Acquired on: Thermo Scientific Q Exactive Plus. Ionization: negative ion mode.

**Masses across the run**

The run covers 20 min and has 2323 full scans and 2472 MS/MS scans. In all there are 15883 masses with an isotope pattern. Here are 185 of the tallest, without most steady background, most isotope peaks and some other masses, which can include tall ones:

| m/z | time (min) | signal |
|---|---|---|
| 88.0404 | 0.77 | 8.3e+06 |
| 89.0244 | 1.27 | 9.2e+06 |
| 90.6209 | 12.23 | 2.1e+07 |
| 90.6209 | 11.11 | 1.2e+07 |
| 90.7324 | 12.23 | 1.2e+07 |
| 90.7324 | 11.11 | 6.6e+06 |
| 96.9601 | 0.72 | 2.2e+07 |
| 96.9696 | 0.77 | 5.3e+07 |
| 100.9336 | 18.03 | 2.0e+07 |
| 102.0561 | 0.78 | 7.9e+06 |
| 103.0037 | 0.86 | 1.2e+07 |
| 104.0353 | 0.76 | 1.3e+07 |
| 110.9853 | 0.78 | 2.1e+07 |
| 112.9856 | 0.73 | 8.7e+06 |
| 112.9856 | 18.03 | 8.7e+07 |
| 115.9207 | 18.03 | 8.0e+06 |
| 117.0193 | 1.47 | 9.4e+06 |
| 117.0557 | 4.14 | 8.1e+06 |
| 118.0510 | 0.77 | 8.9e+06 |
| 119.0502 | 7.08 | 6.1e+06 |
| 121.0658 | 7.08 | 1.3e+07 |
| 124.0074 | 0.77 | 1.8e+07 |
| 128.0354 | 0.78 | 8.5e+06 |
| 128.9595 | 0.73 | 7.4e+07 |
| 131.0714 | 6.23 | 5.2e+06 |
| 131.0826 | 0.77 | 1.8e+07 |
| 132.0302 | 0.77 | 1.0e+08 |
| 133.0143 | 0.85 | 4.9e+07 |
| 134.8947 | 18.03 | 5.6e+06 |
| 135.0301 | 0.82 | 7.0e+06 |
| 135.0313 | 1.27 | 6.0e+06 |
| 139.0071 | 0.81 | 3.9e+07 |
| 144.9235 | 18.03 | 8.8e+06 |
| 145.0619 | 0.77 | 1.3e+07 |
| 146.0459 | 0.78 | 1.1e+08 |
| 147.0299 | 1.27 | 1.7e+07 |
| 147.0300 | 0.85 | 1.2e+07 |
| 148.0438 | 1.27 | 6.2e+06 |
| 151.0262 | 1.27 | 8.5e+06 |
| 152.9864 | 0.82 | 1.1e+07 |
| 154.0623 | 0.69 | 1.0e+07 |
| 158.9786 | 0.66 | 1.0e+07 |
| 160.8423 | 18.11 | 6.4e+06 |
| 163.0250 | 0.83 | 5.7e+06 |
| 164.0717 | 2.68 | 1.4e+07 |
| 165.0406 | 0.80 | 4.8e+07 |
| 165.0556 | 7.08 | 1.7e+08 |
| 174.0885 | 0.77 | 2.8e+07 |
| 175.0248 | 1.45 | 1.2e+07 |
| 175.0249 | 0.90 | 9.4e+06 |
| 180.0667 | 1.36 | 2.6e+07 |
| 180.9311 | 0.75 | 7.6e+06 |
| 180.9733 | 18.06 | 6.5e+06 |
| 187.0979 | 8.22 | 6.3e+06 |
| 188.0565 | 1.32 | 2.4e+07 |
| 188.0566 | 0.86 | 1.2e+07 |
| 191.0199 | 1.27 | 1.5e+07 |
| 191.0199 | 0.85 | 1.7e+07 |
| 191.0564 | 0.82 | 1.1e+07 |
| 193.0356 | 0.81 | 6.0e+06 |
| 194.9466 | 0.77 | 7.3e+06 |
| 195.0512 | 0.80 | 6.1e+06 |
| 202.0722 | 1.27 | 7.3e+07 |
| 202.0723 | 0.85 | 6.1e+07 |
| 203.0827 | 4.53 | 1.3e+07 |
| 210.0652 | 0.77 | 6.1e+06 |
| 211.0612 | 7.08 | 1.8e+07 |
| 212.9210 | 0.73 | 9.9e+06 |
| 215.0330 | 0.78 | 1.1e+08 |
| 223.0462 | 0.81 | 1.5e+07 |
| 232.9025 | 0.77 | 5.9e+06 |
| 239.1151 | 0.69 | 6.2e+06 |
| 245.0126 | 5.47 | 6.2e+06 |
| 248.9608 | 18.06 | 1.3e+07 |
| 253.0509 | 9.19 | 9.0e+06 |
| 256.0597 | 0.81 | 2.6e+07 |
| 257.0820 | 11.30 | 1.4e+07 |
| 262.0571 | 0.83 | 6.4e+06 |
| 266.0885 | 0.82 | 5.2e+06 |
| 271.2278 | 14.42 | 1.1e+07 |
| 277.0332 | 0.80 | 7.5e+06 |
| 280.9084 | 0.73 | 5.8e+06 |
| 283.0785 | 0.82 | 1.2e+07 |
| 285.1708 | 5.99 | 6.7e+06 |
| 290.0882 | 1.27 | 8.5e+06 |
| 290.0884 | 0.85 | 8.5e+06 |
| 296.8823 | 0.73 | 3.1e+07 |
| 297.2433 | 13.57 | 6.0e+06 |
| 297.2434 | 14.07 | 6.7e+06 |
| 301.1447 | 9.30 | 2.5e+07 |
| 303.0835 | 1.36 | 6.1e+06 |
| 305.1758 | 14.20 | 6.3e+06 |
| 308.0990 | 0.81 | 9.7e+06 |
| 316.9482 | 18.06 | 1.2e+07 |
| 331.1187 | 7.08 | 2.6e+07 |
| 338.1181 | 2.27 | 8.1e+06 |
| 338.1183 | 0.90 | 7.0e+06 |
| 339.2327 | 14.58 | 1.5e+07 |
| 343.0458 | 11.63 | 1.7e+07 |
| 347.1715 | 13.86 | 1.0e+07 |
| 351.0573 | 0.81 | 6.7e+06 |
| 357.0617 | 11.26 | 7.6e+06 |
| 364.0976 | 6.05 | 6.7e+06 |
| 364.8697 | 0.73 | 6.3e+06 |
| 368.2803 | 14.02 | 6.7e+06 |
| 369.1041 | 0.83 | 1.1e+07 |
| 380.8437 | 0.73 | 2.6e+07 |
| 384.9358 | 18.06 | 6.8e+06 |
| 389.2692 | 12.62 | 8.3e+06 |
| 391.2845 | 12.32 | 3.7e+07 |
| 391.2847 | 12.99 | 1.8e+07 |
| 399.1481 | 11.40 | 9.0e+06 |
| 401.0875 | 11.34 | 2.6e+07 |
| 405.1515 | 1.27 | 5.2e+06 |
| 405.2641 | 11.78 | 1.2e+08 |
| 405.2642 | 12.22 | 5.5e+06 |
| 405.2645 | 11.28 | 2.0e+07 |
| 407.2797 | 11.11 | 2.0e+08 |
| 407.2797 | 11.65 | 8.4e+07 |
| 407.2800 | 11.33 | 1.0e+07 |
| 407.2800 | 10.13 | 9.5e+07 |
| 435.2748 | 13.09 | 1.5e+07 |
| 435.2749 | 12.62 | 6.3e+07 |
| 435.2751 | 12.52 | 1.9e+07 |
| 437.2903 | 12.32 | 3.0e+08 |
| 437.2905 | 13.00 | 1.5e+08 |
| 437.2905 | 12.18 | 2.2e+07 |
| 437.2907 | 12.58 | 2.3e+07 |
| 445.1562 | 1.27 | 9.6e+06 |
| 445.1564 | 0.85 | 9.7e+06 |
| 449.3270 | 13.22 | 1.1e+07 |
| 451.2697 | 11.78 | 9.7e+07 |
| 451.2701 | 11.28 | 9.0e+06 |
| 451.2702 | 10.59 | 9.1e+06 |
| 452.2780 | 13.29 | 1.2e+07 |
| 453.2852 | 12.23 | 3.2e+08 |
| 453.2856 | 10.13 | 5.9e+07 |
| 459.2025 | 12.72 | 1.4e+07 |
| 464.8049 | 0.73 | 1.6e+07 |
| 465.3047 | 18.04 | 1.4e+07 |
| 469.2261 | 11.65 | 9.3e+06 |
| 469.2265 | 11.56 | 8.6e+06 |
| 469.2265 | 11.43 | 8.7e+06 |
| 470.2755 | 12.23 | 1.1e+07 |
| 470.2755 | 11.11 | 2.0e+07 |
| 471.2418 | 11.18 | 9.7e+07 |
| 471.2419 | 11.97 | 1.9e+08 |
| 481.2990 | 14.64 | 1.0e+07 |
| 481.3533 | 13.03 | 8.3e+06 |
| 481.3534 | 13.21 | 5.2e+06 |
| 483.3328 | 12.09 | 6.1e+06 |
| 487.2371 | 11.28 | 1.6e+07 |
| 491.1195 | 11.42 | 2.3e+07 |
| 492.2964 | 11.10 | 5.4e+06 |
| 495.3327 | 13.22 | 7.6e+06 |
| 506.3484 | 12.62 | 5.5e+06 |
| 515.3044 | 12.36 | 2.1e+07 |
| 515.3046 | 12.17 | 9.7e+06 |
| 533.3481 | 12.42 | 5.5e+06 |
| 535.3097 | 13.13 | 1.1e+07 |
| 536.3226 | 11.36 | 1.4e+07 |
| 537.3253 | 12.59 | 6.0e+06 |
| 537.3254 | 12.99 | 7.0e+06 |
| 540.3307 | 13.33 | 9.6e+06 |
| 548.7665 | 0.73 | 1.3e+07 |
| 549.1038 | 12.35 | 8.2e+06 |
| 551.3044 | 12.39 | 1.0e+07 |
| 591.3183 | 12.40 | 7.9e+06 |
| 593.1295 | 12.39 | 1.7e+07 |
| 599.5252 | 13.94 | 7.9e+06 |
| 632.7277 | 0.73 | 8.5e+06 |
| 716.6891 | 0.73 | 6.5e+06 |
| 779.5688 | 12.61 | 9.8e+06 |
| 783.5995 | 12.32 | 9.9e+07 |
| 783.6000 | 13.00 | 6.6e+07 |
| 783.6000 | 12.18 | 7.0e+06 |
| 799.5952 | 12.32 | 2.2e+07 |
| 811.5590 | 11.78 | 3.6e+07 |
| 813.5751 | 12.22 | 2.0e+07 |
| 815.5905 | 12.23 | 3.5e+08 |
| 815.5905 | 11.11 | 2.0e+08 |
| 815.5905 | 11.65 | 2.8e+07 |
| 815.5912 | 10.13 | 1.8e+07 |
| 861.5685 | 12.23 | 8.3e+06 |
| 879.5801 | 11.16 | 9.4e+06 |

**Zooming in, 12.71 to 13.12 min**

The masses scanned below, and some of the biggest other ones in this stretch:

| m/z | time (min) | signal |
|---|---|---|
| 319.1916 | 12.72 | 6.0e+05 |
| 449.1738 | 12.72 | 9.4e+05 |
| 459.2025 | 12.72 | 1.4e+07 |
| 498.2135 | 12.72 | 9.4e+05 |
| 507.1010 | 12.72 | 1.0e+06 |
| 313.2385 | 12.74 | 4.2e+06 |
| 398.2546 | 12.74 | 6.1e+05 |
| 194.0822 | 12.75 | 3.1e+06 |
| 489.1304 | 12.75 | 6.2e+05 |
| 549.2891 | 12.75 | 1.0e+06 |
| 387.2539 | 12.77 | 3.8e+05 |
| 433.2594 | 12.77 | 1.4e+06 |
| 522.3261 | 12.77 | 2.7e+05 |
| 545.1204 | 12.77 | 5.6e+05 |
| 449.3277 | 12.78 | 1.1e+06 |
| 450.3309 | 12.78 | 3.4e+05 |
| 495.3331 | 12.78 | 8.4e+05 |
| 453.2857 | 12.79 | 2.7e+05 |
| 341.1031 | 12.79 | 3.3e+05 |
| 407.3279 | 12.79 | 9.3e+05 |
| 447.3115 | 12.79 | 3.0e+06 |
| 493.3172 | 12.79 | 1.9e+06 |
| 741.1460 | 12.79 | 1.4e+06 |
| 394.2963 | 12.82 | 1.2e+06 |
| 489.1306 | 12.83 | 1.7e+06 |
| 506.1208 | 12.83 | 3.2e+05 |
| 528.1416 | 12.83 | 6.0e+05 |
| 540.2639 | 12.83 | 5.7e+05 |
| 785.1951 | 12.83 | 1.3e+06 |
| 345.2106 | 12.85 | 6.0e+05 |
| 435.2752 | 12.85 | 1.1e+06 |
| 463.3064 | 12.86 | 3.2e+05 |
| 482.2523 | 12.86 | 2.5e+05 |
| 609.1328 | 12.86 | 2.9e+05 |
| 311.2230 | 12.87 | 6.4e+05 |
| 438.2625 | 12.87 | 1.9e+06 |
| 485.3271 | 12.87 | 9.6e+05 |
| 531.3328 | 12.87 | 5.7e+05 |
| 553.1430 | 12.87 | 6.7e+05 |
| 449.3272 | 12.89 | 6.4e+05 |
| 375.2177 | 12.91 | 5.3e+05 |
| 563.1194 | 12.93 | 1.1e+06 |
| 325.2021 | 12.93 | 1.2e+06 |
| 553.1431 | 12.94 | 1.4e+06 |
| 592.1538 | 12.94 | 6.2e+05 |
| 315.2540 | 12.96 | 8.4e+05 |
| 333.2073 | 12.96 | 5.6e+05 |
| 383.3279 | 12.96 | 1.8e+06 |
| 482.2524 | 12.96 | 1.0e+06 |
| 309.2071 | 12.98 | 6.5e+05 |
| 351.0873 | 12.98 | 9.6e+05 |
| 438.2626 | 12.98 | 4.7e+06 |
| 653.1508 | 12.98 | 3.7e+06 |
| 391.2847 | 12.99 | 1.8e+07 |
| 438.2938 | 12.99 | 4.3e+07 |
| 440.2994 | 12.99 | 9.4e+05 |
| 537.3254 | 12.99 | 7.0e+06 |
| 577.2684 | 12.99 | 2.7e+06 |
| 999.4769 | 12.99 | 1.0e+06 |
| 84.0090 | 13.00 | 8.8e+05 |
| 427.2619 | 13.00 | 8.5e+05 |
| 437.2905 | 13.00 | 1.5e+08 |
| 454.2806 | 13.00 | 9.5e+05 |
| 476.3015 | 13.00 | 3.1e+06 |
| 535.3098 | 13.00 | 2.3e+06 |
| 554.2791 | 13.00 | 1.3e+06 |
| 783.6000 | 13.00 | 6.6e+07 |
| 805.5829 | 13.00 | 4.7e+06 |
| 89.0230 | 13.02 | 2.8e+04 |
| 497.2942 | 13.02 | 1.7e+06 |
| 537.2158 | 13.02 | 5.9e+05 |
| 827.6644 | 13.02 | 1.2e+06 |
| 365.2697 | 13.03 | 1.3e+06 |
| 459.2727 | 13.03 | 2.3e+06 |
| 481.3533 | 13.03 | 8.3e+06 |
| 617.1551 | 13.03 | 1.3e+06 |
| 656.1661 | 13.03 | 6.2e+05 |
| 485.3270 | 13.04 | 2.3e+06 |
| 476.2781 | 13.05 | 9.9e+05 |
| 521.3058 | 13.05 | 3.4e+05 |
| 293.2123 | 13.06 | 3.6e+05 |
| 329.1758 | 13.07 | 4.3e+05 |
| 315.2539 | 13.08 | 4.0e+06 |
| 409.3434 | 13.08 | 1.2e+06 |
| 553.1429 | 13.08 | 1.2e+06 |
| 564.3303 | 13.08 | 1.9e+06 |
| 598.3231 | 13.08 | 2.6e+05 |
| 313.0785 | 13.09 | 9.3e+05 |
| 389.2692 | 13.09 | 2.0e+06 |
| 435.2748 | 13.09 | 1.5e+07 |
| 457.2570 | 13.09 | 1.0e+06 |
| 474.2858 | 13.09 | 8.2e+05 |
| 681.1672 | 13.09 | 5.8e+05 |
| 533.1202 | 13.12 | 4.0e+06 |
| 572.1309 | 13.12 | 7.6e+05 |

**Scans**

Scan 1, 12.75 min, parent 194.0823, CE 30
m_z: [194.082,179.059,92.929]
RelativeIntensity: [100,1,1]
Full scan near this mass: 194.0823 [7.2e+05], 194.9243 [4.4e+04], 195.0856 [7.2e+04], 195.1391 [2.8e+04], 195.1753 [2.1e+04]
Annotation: Likely formula C10H13NO3 ([M-H]-, ion C10H12NO3-). This scan alone may not settle the call. Confidence 0.80.
Peaks:
- 179.059: C9H9NO3-•
- 194.082: C10H12NO3- (precursor)

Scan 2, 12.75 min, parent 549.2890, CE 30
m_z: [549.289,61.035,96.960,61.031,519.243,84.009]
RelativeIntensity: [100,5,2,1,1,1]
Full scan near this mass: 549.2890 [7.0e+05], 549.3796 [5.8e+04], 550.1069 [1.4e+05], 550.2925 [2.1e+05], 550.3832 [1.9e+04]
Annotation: Best ion formula, uncertain: C30H45O7S-.

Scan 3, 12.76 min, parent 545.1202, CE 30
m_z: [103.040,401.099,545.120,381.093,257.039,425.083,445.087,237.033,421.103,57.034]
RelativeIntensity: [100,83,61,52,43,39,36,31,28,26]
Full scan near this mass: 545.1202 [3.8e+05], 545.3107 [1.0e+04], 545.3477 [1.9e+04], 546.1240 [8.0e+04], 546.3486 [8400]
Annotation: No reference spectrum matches. No formula scored well.

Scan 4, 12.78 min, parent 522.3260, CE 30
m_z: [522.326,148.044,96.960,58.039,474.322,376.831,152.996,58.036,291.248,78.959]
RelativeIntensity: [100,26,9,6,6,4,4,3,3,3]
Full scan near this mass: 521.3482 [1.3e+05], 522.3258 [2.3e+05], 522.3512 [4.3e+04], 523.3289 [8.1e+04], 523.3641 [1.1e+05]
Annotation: Composition C29H48NO5S-; not identified further. This scan alone may not settle the call. Confidence 0.94.
Structure candidates for C29H49NO5S [M-H]-, most likely first:
- Met-CDCA, CSCCC(NC(=O)CCC(C)C1CCC2C3C(O)CC4CC(O)CCC4(C)C3CCC12C)C(=O)O, p=13%
- Met-DCA, CSCCC(NC(=O)CCC(C)C1CCC2C3CCC4CC(O)CCC4(C)C3CC(O)C12C)C(=O)O, p=12%
- not listed, p=75%
Peaks:
- 96.960: HO4S-
- 148.044: C5H10NO2S-
- 474.322: C28H44NO5- loss of CH4S
- 522.326: C29H48NO5S- (precursor)

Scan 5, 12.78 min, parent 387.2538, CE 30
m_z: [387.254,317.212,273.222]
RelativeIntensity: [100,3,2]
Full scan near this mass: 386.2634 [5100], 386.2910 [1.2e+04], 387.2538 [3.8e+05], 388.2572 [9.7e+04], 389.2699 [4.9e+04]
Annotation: Tentatively 3,7-Diketocholanic acid, CC(CCC(=O)O)C1CCC2C3C(=O)CC4CC(=O)CCC4(C)C3CCC12C (C24H36O4, [M-H]-). This scan alone may not settle the call. Confidence 0.63.
Structure candidates for C24H36O4 [M-H]-, most likely first:
- 3,7-Diketocholanic acid, CC(CCC(=O)O)C1CCC2C3C(=O)CC4CC(=O)CCC4(C)C3CCC12C, p=63%
- CC(CCC(=O)O)C1CC(=O)C2C3CCC4CC(=O)CCC4(C)C3CCC12C, p=7%
- CC(CCC(=O)O)CC12CCCC1C1C(=O)CC3CC(=O)CCC3(C)C1CC2, p=6%
- not listed, p=24%
Peaks:
- 273.222: C19H29O-
- 317.212: C20H29O3- loss of C4H6O
- 387.254: C24H35O4- (precursor)

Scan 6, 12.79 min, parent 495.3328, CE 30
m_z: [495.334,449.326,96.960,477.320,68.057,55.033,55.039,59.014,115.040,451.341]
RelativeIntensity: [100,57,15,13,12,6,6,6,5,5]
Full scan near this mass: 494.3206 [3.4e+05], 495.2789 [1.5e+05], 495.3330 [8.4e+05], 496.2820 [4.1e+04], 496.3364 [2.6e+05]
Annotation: Best ion formula, uncertain: C28H47O7-. Confidence 0.51.
Peaks:
- 59.014: C2H3O2-
- 115.040: C5H7O3-
- 449.326: C27H45O5- loss of CH2O2
- 451.341: C27H47O5- loss of CO2
- 495.334: C28H47O7- (precursor)

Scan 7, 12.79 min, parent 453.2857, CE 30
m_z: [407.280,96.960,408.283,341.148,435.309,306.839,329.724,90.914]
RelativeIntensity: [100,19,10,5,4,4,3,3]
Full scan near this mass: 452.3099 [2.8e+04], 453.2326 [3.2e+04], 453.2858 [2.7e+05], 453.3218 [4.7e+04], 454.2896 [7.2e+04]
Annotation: Composition C25H41O7-; not identified further. This scan alone may not settle the call. Confidence 0.97.
Peaks:
- 407.280: C24H39O5- loss of CH2O2

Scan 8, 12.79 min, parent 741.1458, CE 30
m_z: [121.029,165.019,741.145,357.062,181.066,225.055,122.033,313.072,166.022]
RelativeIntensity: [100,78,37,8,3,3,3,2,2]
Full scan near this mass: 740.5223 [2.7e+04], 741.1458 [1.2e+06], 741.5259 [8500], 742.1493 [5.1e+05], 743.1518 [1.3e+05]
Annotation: Tentatively O=C(O)c1ccc(C(=O)OCCOC(=O)c2ccc(C(=O)OCCOC(=O)c3ccc(C(=O)OCCOC(=O)c4ccc(C(=O)O)cc4)cc3)cc2)cc1 (C38H30O16, [M-H]-). Confidence 0.56.
Structure candidates for C38H30O16 [M-H]-, most likely first:
- O=C(O)c1ccc(C(=O)OCCOC(=O)c2ccc(C(=O)OCCOC(=O)c3ccc(C(=O)OCCOC(=O)c4ccc(C(=O)O)cc4)cc3)cc2)cc1, p=56%
- O=C(O)c1cccc(C(=O)OCCOC(=O)c2cccc(C(=O)OCCOC(=O)c3cccc(C(=O)OCCOC(=O)c4cccc(C(=O)O)c4)c3)c2)c1 (in silico), p=3%
- not listed, p=41%
Peaks:
- 121.029: C7H5O2-
- 165.019: C8H5O4-
- 357.062: C18H13O8-
- 741.145: C38H29O16- (precursor)

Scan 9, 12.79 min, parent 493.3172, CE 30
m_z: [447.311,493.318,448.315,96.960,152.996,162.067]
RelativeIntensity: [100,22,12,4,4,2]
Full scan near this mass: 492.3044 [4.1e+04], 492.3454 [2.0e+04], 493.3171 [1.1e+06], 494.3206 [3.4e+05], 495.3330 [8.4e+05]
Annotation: Best ion formula, uncertain: C28H45O7-. Confidence 0.78.
Peaks:
- 447.311: C27H43O5- loss of CH2O2
- 493.318: C28H45O7- (precursor)

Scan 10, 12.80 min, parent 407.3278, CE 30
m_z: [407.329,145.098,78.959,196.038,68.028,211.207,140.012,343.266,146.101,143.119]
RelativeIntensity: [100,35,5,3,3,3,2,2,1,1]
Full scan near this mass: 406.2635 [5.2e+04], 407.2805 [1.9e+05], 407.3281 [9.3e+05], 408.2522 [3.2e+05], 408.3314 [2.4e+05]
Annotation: Likely formula C24H44N2O3 ([M-H]-, ion C24H43N2O3-). Confidence 0.93.
Peaks:
- 145.098: C6H13N2O2-
- 211.207: C14H27O-
- 407.329: C24H43N2O3- (precursor)

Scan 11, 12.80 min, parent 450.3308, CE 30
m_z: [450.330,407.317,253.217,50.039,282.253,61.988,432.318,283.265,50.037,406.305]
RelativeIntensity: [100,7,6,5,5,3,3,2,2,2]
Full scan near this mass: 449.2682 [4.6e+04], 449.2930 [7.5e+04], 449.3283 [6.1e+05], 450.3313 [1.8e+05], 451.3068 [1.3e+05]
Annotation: Best ion formula, uncertain: C27H45O5-. What was isolated is the M+1 isotope of that ion.

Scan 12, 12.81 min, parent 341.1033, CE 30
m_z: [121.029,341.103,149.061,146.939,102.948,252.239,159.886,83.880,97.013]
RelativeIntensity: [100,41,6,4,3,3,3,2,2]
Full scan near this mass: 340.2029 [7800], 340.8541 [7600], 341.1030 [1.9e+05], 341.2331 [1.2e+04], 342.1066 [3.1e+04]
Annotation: Likely formula C19H18O6 ([M-H]-, ion C19H17O6-). Confidence 0.85.
Peaks:
- 121.029: C7H5O2-
- 149.061: C9H9O2-
- 341.103: C19H17O6- (precursor)

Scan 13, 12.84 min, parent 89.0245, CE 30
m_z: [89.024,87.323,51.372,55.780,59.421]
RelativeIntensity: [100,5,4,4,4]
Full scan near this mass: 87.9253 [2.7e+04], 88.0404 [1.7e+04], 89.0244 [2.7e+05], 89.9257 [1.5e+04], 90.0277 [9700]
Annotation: Composition C3H5O3-; not identified further. This scan alone may not settle the call.

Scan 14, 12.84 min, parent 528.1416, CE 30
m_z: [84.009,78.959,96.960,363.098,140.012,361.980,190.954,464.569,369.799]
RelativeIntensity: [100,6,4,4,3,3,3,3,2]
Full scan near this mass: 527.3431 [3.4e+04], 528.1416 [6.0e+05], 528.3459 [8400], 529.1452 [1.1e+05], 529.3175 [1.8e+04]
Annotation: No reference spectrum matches. Candidate ion formulas, none certain: C19H32NO12P2- 0.64. If right, neutral C19H33NO12P2, [M-H]-. Under C19H32NO12P2-: assigned product ions: 84.009 C3H2NO2-, 78.959 O3P-.

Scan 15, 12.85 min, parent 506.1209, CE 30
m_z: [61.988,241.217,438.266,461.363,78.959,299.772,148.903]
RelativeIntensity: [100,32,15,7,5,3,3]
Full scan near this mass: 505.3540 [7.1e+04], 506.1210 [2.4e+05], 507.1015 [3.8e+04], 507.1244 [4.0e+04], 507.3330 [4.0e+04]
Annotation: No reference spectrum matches. Candidate ion formulas, none certain: C16H30NO13P2- 0.66. Under C16H30NO13P2-: assigned ions: 241.217 C15H29O2-, 78.959 O3P-.

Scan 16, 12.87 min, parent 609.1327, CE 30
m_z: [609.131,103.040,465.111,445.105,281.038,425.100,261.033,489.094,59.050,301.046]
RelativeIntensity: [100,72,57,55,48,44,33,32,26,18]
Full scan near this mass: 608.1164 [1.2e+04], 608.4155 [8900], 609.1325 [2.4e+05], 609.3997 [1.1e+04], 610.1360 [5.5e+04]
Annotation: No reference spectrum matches. No formula scored well.

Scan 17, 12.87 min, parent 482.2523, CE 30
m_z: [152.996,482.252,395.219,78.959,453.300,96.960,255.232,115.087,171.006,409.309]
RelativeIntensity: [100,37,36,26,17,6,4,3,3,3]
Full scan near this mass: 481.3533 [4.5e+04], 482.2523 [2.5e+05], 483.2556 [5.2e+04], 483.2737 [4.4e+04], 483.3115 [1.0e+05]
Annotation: Tentatively the lipid LPS 15:0 (C21H42NO9P, [M-H]-). Confidence 0.54.
Peaks:
- 78.959: O3P-
- 152.996: C3H6O5P-
- 255.232: C16H31O2-
- 395.219: C18H36O7P- loss of C3H5NO2
- 482.252: C21H41NO9P- (precursor)

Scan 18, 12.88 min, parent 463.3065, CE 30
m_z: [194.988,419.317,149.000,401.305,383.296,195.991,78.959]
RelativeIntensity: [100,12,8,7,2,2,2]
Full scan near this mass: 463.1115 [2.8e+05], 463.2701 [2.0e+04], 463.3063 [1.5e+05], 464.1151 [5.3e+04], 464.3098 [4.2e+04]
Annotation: Best ion formula, uncertain: C27H43O6-. Much of the strong signal is not assigned to this ion. The spectrum may be mixed.

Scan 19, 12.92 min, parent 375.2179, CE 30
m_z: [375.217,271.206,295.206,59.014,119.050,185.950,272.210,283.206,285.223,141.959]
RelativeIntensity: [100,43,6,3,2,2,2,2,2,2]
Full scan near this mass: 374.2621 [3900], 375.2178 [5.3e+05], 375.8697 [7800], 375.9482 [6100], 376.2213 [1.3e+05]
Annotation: Likely formula C22H32O5 ([M-H]-, ion C22H31O5-). Confidence 0.94.
Peaks:
- 59.014: C2H3O2-
- 119.050: C8H7O-
- 271.206: C19H27O-
- 283.206: C20H27O- loss of C2H4O4
- 295.206: C21H27O- loss of CH4O4
- 375.217: C22H31O5- (precursor)

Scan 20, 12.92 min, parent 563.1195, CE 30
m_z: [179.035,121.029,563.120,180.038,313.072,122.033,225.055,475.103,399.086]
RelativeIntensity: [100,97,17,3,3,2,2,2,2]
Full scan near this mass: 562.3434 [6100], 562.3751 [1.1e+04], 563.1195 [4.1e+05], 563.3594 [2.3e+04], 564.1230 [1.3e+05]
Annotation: Likely formula C29H24O12 ([M-H]-, ion C29H23O12-). Confidence 0.76.
Peaks:
- 121.029: C7H5O2-
- 179.035: C9H7O4-
- 563.120: C29H23O12- (precursor)

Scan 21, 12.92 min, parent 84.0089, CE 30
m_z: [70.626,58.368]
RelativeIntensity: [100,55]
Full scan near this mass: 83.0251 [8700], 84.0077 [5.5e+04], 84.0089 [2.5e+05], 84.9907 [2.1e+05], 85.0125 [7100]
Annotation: Best ion formula, uncertain: C3H2NO2-. This scan alone may not settle the call. Much of the strong signal is not assigned to this ion.

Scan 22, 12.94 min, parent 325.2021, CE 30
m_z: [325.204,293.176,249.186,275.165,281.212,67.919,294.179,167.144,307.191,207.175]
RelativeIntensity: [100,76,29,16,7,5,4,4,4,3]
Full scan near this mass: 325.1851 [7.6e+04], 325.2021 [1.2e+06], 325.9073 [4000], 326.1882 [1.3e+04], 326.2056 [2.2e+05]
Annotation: Likely formula C18H30O5 ([M-H]-, ion C18H29O5-). Confidence 0.99.
Structure candidates for C18H30O5 [M-H]-, most likely first:
- 11-(2-methoxy-3,4-dimethyl-5-oxofuran-2-yl)undecanoic acid, COC1(CCCCCCCCCCC(=O)O)OC(=O)C(C)=C1C, p=19%
- COC(=O)CCCCCCCCCCC1(O)OC(=O)C(C)=C1C, p=5%
- CCC=C(C)C=CCCCC1(OC)CC(C)C(CC(=O)O)OO1, p=3%
- not listed, p=73%
Peaks:
- 167.144: C11H19O-
- 249.186: C16H25O2- loss of C2H4O3
- 275.165: C17H23O3-
- 281.212: C17H29O3- loss of CO2
- 293.176: C17H25O4- loss of CH4O
- 307.191: C18H27O4- loss of H2O
- 325.204: C18H29O5- (precursor)

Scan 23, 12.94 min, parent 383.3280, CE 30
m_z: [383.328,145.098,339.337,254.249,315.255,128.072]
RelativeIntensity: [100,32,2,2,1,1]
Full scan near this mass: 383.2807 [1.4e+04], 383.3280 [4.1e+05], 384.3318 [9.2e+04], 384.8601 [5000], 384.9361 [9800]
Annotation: [M-H]- of C22H44N2O3; a weak lead is 2-amino-6-(hexadecanoylamino)hexanoic acid, CCCCCCCCCCCCCCCC(=O)NCCCCC(N)C(=O)O or something close to it. Confidence 0.67. Likely class: Carboxylic acids and derivatives.
Peaks:
- 145.098: C6H13N2O2-
- 254.249: C16H32NO-
- 339.337: C21H43N2O- loss of CO2
- 383.328: C22H43N2O3- (precursor)

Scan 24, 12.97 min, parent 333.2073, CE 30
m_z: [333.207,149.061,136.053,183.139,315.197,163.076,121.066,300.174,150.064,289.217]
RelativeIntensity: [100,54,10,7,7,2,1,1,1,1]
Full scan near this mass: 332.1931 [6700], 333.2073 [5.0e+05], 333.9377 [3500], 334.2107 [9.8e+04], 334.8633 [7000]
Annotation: Tentatively 7'-Carboxy-gamma-chromanol, Cc1c(O)cc2c(c1C)OC(C)(CCCC(C)CCC(=O)O)CC2 (C20H30O4, [M-H]-). Confidence 0.56. Likely class: Benzopyrans.
Structure candidates for C20H30O4 [M-H]-, most likely first:
- 7'-Carboxy-gamma-chromanol, Cc1c(O)cc2c(c1C)OC(C)(CCCC(C)CCC(=O)O)CC2, p=56%
- not listed, p=44%
Peaks:
- 136.053: C8H8O2-•
- 149.061: C9H9O2-
- 163.076: C10H11O2-
- 183.139: C11H19O2-
- 315.197: C20H27O3- loss of H2O
- 333.207: C20H29O4- (precursor)

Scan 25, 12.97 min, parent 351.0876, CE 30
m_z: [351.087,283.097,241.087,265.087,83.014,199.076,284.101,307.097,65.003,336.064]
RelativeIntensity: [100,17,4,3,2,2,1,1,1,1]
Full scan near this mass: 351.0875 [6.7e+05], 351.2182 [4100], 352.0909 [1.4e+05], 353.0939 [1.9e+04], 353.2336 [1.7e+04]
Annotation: Likely formula C20H16O6 ([M-H]-, ion C20H15O6-). Confidence 1.00.
Structure candidates for C20H16O6 [M-H]-, most likely first:
- Licoisoflavone B, CC1(C)C=Cc2c(ccc(-c3coc4cc(O)cc(O)c4c3=O)c2O)O1, p=15%
- Semilicoisoflavone B, CC1(C)C=Cc2cc(-c3coc4cc(O)cc(O)c4c3=O)cc(O)c2O1, p=6%
- Sophoraisoflavone A, CC1(C)C=Cc2c(O)ccc(-c3coc4cc(O)cc(O)c4c3=O)c2O1, p=5%
- Eriosemaone D, CC1(C)C=Cc2cc(-c3coc4cc(O)cc(O)c4c3=O)c(O)cc2O1, p=5%
- Cyclocommunol, CC(C)=CC1Oc2cc(O)ccc2-c2oc3cc(O)cc(O)c3c(=O)c21, p=4%
- not listed, p=65%
Peaks:
- 65.003: C4HO-
- 83.014: C4H3O2-
- 199.076: C13H11O2-
- 265.087: C17H13O3- loss of C3H2O3
- 307.097: C19H15O4- loss of CO2
- 351.087: C20H15O6- (precursor)

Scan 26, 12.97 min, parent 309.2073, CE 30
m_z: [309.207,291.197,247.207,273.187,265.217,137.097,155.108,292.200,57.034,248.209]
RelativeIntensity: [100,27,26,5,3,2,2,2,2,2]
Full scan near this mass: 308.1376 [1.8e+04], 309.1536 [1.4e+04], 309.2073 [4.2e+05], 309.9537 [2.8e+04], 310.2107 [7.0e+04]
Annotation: Likely formula C18H30O4 ([M-H]-, ion C18H29O4-). Confidence 0.97. Likely class: Fatty Acyls.
Peaks:
- 57.034: C3H5O-
- 137.097: C9H13O-
- 155.108: C9H15O2-
- 247.207: C17H27O- loss of CH2O3
- 265.217: C17H29O2- loss of CO2
- 273.187: C18H25O2- loss of 2 H2O
- 291.197: C18H27O3- loss of H2O
- 309.207: C18H29O4- (precursor)

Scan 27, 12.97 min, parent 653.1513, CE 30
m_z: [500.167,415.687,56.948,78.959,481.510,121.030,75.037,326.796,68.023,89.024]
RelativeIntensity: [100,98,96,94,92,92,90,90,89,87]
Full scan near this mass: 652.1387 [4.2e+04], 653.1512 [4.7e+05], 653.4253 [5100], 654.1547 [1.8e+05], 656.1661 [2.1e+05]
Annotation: Best ion formula, uncertain: C32H29O15-. This scan alone may not settle the call. Much of the strong signal is not assigned to this ion.

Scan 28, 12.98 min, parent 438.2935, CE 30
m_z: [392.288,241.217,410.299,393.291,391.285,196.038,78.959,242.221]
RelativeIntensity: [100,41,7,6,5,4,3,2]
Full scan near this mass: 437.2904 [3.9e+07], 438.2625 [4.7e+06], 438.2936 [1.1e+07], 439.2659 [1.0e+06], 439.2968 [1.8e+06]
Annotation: Composition C25H41O6-; not identified further. What was isolated is the M+1 isotope of that ion.

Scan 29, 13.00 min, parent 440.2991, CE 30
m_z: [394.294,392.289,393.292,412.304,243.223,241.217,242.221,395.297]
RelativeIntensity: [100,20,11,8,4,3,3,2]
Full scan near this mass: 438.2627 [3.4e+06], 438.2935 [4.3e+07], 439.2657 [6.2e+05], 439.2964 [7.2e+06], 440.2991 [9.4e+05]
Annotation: Best ion formula, uncertain: C22H43NNaO6-. This ion alone may not settle the call. Confidence 0.58.
Peaks:
- 394.294: C21H41NNaO4- loss of CH2O2
- 412.304: C21H43NNaO5- loss of CO

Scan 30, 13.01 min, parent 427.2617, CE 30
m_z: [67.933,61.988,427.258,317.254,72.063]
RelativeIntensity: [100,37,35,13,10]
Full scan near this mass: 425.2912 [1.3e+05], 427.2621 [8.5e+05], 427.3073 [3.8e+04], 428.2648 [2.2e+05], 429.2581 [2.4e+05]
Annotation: Composition C24H40ClO4-; not identified further. This scan alone may not settle the call. Much of the strong signal is not assigned to this ion.

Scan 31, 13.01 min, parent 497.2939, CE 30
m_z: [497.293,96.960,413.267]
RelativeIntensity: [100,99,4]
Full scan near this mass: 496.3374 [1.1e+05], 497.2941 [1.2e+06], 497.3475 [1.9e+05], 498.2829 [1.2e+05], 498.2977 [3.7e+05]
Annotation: Best ion formula, uncertain: C27H45O6S-. Confidence 0.77. Likely class: Steroids and steroid derivatives.
Structure candidates for C27H46O6S [M-H]-, most likely first:
- CC(C)CCCC(CO)C1CCC2C3CC=C4C(O)C(OS(=O)(=O)O)CCC4(C)C3CCC12C, p=10%
- CC(C)CCCC(COS(=O)(=O)O)C1CCC2C3CC=C4C(O)C(O)CCC4(C)C3CCC12C, p=10%
- CC(C)C(CCC(C)C1CCC2C3C(O)CC4CC(=O)CCC4(C)C3CCC12C)OS(=O)(=O)O (in silico), p=3%
- not listed, p=77%
Peaks:
- 96.960: HO4S-
- 497.293: C27H45O6S- (precursor)

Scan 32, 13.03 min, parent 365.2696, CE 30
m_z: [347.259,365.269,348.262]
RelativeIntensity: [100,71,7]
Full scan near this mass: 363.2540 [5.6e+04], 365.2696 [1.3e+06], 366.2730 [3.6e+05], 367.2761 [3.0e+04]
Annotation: Likely formula C22H38O4 ([M-H]-, ion C22H37O4-). Confidence 0.99.
Peaks:
- 347.259: C22H35O3- loss of H2O
- 365.269: C22H37O4- (precursor)

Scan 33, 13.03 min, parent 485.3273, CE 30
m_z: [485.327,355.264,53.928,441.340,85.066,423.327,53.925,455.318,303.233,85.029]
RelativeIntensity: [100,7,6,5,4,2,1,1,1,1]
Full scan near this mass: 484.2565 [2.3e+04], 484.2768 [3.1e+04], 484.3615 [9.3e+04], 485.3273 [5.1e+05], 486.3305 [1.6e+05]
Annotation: Likely formula C30H46O5 ([M-H]-, ion C30H45O5-). Confidence 0.97.
Structure candidates for C30H46O5 [M-H]-, most likely first:
- CC(CC(=O)CC(C)C1CCC2(C)C3=C(CCC12C)C1(C)CCC(O)C(C)(C)C1CC3=O)C(=O)O, p=12%
- not listed, p=88%
Peaks:
- 85.029: C4H5O2-
- 85.066: C5H9O-
- 303.233: C20H31O2-
- 355.264: C24H35O2-
- 423.327: C29H43O2- loss of CH2O3
- 485.327: C30H45O5- (precursor)

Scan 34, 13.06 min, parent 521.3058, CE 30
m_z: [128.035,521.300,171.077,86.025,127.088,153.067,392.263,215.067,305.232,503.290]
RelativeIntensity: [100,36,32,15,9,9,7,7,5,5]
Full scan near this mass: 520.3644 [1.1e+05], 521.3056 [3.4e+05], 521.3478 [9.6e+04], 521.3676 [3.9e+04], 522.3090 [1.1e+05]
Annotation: Best ion formula, uncertain: C30H46ClO5-. This ion alone may not settle the call. Much of the strong signal is not assigned to this ion.

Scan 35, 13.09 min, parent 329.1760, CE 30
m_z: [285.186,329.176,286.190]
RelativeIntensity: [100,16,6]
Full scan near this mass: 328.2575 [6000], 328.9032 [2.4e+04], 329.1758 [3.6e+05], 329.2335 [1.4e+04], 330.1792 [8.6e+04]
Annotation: Likely formula C20H26O4 ([M-H]-, ion C20H25O4-). Confidence 0.99.
Structure candidates for C20H26O4 [M-H]-, most likely first:
- Carnosol, CC(C)c1cc2c(c(O)c1O)C13CCCC(C)(C)C1CC2OC3=O, p=33%
- 15-Deoxypulic acid, C=C1CCC(C)C(C)(CCC2=CCOC2=O)CC=CC=C1C(=O)O, p=3%
- not listed, p=64%
Peaks:
- 285.186: C19H25O2- loss of CO2
- 329.176: C20H25O4- (precursor)

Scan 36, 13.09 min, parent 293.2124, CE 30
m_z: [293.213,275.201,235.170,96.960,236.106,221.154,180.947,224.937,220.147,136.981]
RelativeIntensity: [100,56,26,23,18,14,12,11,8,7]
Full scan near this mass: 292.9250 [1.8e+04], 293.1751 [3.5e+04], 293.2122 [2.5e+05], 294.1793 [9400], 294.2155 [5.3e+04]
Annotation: Composition C18H29O3-; not identified further. Confidence 0.96.
Peaks:
- 220.147: C14H20O2-•
- 221.154: C14H21O2- loss of C4H8O
- 235.170: C15H23O2- loss of C3H6O
- 275.201: C18H27O2- loss of H2O
- 293.213: C18H29O3- (precursor)

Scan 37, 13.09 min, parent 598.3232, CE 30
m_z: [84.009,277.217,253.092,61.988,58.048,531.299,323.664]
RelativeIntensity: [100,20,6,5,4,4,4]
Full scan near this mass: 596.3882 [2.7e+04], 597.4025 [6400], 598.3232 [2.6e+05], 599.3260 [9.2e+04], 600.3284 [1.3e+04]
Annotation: C30H48NO11- fits the precursor's mass; [M-H]- of C30H49NO11. Structure not assigned.
Peaks:
- 84.009: C3H2NO2-
- 253.092: C9H17O8-
- 277.217: C18H29O2-

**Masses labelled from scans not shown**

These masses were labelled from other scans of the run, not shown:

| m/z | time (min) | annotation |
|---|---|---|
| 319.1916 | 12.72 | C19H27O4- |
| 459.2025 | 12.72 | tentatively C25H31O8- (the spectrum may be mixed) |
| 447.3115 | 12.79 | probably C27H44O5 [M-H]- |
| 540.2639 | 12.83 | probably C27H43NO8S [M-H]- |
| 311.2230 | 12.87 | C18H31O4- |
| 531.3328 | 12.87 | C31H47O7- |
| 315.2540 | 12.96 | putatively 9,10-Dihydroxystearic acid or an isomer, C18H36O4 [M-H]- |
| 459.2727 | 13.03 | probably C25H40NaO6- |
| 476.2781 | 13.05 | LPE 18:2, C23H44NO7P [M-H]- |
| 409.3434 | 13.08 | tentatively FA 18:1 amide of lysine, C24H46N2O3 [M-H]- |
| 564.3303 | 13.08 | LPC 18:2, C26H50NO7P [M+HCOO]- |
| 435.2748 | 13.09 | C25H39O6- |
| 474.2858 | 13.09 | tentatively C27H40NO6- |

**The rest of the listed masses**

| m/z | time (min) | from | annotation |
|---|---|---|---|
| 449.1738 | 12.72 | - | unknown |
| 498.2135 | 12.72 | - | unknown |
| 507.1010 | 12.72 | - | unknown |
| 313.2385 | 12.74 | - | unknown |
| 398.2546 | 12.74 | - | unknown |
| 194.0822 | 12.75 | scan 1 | probably C10H13NO3 [M-H]- |
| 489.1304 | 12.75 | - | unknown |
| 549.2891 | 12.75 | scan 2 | tentatively C30H45O7S- |
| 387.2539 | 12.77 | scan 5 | tentatively 3,7-Diketocholanic acid, C24H36O4 [M-H]- |
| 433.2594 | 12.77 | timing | probably [M+HCOO]- of the molecule that gives 387.2539 (tentatively 3,7-Diketocholanic acid) |
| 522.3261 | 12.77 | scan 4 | probably C29H48NO5S- |
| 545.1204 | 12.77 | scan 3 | unknown |
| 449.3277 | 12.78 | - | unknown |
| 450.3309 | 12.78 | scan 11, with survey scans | probably an isotope peak of 449.3277 |
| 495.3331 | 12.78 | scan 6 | tentatively C28H47O7- |
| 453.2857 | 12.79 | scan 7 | probably C25H41O7- |
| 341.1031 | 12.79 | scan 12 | probably C19H18O6 [M-H]- |
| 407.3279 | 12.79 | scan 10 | probably C24H44N2O3 [M-H]- |
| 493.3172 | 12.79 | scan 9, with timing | probably [M+HCOO]- of the molecule that gives 447.3115 (C27H44O5) |
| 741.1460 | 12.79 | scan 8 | tentatively O=C(O)c1ccc(C(=O)OCCOC(=O)c2ccc(C(=O)OCCOC(=O)c3ccc(C(=O)OCCOC(=O)c4ccc(C(=O)O)cc4)cc3)cc2)cc1, C38H30O16 [M-H]-, usually a lab contaminant |
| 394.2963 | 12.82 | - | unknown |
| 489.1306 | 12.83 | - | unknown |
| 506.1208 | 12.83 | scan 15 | unknown |
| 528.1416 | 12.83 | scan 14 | unknown |
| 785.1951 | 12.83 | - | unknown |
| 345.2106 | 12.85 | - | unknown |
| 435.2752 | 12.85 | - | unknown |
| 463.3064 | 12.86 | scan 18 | tentatively C27H43O6- (the spectrum may be mixed) |
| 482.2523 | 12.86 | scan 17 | tentatively LPS 15:0, C21H42NO9P [M-H]- |
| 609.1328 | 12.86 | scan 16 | unknown |
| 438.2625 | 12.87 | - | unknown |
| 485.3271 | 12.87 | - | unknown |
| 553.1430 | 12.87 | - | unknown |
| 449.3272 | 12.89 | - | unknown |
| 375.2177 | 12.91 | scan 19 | probably C22H32O5 [M-H]- |
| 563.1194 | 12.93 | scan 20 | probably C29H24O12 [M-H]- |
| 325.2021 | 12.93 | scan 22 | probably C18H30O5 [M-H]- |
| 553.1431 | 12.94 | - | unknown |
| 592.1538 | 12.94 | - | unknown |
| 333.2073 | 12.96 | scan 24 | tentatively 7'-Carboxy-gamma-chromanol, C20H30O4 [M-H]- |
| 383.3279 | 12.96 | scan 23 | tentatively 2-amino-6-(hexadecanoylamino)hexanoic acid or an isomer, C22H44N2O3 [M-H]- |
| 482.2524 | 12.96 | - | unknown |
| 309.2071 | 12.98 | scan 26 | probably C18H30O4 [M-H]- |
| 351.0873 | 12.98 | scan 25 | probably C20H16O6 [M-H]- |
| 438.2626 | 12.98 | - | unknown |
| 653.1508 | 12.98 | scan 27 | tentatively C32H29O15- (the spectrum may be mixed) |
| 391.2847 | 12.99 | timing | probably [M-H]- of the molecule that gives 427.2619 (C24H40O4) |
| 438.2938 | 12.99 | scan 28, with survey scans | probably an isotope peak of 437.2905 |
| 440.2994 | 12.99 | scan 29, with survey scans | probably an isotope peak of 437.2905, and not the ion that its scan alone suggests |
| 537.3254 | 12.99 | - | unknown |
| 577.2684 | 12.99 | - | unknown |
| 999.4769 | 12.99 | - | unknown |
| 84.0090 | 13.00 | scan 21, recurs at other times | tentatively C3H2NO2- (the spectrum may be mixed) (perhaps background, or a peak's tail) |
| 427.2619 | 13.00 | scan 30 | probably C24H40ClO4- (the spectrum may be mixed), which with 391.2847, 437.2905 and 454.2806 fits [M+Cl]- of C24H40O4 |
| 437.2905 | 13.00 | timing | probably [M+HCOO]- of the molecule that gives 427.2619 (C24H40O4) |
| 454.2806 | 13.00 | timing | probably [M+NO3]- of the molecule that gives 427.2619 (C24H40O4) |
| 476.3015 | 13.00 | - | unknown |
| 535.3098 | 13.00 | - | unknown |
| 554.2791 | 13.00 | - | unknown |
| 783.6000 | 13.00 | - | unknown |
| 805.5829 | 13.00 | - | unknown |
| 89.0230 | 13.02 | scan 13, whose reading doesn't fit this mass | unknown |
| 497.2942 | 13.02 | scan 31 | tentatively C27H45O6S- |
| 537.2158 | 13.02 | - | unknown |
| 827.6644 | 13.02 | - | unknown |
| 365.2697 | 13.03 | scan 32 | probably C22H38O4 [M-H]- |
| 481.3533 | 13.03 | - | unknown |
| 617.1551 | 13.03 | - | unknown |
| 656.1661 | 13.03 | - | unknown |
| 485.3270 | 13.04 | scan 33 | probably C30H46O5 [M-H]- |
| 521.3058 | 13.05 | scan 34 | tentatively C30H46ClO5- (the spectrum may be mixed) |
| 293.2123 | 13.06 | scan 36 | C18H29O3- |
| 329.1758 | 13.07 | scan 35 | probably C20H26O4 [M-H]- |
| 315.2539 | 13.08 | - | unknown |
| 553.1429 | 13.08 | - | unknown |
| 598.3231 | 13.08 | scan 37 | probably C30H49NO11 [M-H]- |
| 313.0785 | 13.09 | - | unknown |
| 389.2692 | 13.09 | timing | probably [M-H]- of the molecule that gives 435.2748 (C24H38O4) |
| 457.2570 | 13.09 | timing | probably [M-H+HCOONa]- of the molecule that gives 435.2748 (C24H38O4) |
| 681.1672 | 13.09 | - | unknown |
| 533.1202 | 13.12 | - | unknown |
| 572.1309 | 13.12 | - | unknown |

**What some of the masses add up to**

- At 12.77 min, 2 masses probably come from one molecule, tentatively 3,7-Diketocholanic acid (C24H36O4): 387.2539 [M-H]- and 433.2594 [M+HCOO]-.
- At 12.79 min, 2 masses probably come from one molecule, C27H44O5: 447.3115 [M-H]- and 493.3172 [M+HCOO]-.
- At 13.00 min, 4 masses probably come from one molecule, C24H40O4: 427.2619 [M+Cl]-, 391.2847 [M-H]-, 437.2905 [M+HCOO]- and 454.2806 [M+NO3]-.
- At 13.09 min, 3 masses probably come from one molecule, C24H38O4: 435.2748 [M+HCOO]-, 389.2692 [M-H]- and 457.2570 [M-H+HCOONa]-.